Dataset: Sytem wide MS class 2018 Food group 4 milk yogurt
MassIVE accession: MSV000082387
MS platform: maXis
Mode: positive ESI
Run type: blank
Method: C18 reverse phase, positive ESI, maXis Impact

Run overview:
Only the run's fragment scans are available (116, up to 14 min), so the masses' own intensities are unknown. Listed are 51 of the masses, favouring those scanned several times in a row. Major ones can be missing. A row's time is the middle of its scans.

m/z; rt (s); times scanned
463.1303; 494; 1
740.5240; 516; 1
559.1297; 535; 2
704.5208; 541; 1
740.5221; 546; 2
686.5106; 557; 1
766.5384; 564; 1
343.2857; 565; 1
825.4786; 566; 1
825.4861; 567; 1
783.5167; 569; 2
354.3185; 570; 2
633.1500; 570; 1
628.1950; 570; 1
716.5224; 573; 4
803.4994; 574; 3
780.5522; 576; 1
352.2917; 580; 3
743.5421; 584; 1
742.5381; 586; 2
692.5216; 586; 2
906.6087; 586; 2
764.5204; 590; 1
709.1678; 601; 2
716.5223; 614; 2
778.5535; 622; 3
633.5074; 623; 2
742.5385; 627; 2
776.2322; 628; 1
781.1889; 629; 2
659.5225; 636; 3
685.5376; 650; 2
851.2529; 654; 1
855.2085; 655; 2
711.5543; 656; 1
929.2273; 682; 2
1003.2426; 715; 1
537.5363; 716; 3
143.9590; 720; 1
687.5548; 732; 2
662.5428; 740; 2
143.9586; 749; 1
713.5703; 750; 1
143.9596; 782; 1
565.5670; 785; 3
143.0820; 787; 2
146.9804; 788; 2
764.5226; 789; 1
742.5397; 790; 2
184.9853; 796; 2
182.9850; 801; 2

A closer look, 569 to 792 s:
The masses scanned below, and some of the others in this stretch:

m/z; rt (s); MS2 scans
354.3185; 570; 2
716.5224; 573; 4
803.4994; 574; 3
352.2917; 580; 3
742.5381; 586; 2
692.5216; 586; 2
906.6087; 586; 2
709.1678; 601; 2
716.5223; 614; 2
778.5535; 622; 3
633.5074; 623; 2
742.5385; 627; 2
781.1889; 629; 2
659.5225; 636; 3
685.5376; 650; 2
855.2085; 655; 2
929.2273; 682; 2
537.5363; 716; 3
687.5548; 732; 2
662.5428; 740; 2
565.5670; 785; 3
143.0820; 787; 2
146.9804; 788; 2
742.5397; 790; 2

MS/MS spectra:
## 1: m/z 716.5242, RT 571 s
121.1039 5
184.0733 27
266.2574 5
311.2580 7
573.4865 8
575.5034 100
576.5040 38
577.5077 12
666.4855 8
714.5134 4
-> Ion formula C39H75NO8P+; adduct and structure open. Estimated probability 1.00. Class: Glycerophospholipids.
Peak formulas, by exact mass:
- 184.0733 C5H15NO4P+
- 311.2580 C19H35O3+
- 573.4865 C37H65O4+
- 575.5034 C37H67O4+
- 666.4855 C38H69NO6P+

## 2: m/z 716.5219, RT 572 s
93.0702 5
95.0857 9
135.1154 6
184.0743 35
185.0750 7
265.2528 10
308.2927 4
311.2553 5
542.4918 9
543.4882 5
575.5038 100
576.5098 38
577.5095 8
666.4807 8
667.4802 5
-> Ion formula C39H75NO8P+; adduct and structure open. Estimated probability 1.00. Class: Glycerophospholipids.
Peak formulas, by exact mass:
- 93.0702 C7H9+
- 95.0857 C7H11+
- 184.0743 C5H15NO4P+
- 265.2528 C18H33O+
- 542.4918 C36H64NO2+
- 543.4882 C33H68O3P+
- 575.5038 C37H67O4+

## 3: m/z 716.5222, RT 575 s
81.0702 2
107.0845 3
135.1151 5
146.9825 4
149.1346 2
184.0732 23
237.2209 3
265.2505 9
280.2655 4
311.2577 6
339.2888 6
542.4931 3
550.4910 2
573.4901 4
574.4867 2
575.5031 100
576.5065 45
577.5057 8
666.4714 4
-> Ion formula C39H75NO8P+; adduct and structure open. Estimated probability 1.00. Class: Glycerophospholipids.
Peak formulas, by exact mass:
- 184.0732 C5H15NO4P+
- 311.2577 C19H35O3+
- 339.2888 C21H39O3+
- 573.4901 C37H65O4+
- 575.5031 C37H67O4+

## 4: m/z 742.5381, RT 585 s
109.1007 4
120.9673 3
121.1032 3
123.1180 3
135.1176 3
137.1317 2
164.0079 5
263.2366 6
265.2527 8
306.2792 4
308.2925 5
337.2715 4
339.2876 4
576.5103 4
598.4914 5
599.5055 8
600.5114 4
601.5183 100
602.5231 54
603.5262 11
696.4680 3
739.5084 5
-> [M+H]+ of PE 36:3, C41H76NO8P (rule-based lipid annotation). Only the total of carbons and double bonds is known.
Peak formulas, by exact mass:
- 263.2366 C18H31O+
- 265.2527 C18H33O+
- 576.5103 C33H71NO4P+
- 599.5055 C39H67O4+
- 600.5114 C35H71NO4P+
- 601.5183 C39H69O4+

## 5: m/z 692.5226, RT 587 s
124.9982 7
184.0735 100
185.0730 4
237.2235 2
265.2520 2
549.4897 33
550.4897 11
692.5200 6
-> Level 3: PC 29:0 | C37H74NO8P | [M+H]+.
Peak formulas, by exact mass:
- 184.0735 C5H15NO4P+
- 549.4897 C35H65O4+
- 692.5200 C37H75NO8P+ (precursor)

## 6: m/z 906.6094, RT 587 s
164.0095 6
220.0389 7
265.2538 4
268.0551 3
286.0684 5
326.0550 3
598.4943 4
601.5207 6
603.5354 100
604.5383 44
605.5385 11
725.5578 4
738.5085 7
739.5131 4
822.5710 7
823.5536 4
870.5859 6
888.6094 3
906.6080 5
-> Ion formula C47H89NO13P+; adduct and structure open. Estimated probability 0.99. Class: Glycerophospholipids.
Peak formulas, by exact mass:
- 265.2538 C18H33O+
- 286.0684 C8H17NO8P+
- 601.5207 C39H69O4+
- 603.5354 C39H71O4+
- 725.5578 C42H77O9+
- 870.5859 C47H85NO11P+ loss of 2 H2O
- 906.6080 C47H89NO13P+ (precursor)

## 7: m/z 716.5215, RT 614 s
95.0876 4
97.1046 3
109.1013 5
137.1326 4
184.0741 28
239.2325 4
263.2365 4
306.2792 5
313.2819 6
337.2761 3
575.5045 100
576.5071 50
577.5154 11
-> Ion formula C39H75NO8P+; adduct and structure open. Estimated probability 1.00. Class: Glycerophospholipids.
Peak formulas, by exact mass:
- 109.1013 C8H13+
- 184.0741 C5H15NO4P+
- 263.2365 C18H31O+
- 306.2792 C20H36NO+
- 575.5045 C37H67O4+

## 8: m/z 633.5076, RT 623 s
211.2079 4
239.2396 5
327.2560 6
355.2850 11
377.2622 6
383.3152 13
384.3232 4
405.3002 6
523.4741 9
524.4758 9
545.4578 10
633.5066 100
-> Likely formula C37H70O6 ([M+Na]+, ion C37H70NaO6+). Estimated probability 0.98. Class: Glycerolipids.
Peak formulas, by exact mass:
- 355.2850 C21H39O4+
- 383.3152 C23H43O4+
- 523.4741 C33H63O4+
- 545.4578 C35H61O4+
- 633.5066 C37H70NaO6+ (precursor)

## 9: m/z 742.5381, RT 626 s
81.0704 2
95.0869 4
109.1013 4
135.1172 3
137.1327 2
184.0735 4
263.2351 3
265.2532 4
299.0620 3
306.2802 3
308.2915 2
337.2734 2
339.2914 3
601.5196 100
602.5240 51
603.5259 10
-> Fragments are those of a phosphatidylethanolamine. Mass fits PE 36:3, C41H76NO8P, as [M+H]+.
Peak formulas, by exact mass:
- 109.1013 C8H13+
- 265.2532 C18H33O+
- 601.5196 C39H69O4+

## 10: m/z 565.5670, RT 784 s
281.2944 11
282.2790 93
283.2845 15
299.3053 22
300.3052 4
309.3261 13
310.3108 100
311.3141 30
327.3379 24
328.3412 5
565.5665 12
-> Likely formula C36H72N2O2 ([M+H]+, ion C36H73N2O2+). Estimated probability 0.99. Class: Fatty Acyls.
Chance of each structure for C36H72N2O2 [M+H]+:
- 59% N-[2-(hexadecanoylamino)ethyl]octadecanamide, CCCCCCCCCCCCCCCCCC(=O)NCCNC(=O)CCCCCCCCCCCCCCC
- 41% not listed
Peak formulas, by exact mass:
- 281.2944 C18H37N2+
- 282.2790 C18H36NO+
- 299.3053 C18H39N2O+
- 309.3261 C20H41N2+
- 310.3108 C20H40NO+
- 327.3379 C20H43N2O+
- 565.5665 C36H73N2O2+ (precursor)

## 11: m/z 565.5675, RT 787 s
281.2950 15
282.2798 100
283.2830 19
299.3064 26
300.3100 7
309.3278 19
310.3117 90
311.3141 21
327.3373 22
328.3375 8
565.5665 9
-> Likely formula C36H72N2O2 ([M+H]+, ion C36H73N2O2+). Estimated probability 0.99. Class: Fatty Acyls.
Chance of each structure for C36H72N2O2 [M+H]+:
- 59% N-[2-(hexadecanoylamino)ethyl]octadecanamide, CCCCCCCCCCCCCCCCCC(=O)NCCNC(=O)CCCCCCCCCCCCCCC
- 41% not listed
Peak formulas, by exact mass:
- 281.2950 C18H37N2+
- 282.2798 C18H36NO+
- 299.3064 C18H39N2O+
- 309.3278 C20H41N2+
- 310.3117 C20H40NO+
- 327.3373 C20H43N2O+
- 565.5665 C36H73N2O2+ (precursor)

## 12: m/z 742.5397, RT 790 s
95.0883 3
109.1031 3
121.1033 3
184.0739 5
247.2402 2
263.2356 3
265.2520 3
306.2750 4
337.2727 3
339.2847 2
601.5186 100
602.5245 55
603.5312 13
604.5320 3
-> Ion formula C41H77NO8P+; adduct and structure open. Estimated probability 1.00. Class: Glycerophospholipids.
Peak formulas, by exact mass:
- 184.0739 C5H15NO4P+
- 601.5186 C39H69O4+
- 602.5245 C35H73NO4P+

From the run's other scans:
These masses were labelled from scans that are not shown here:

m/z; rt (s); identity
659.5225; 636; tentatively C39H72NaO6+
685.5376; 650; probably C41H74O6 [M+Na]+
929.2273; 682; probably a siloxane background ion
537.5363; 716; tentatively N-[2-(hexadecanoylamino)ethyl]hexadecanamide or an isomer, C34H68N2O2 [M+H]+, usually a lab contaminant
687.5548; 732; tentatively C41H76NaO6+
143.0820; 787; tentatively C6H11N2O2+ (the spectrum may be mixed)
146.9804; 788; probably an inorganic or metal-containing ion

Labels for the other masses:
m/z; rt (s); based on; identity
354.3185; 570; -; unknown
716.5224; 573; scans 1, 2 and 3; C39H75NO8P+
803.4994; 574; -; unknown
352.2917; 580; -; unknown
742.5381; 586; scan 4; PE 36:3, C41H76NO8P [M+H]+
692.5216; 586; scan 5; PC 29:0, C37H74NO8P [M+H]+
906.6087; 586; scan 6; C47H89NO13P+
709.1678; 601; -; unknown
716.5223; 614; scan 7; C39H75NO8P+
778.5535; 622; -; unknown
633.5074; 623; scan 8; probably C37H70O6 [M+Na]+
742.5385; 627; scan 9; PE 36:3, C41H76NO8P [M+H]+
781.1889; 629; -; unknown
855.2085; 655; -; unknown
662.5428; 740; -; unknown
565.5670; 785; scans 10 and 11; probably C36H72N2O2 [M+H]+
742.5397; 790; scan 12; C41H77NO8P+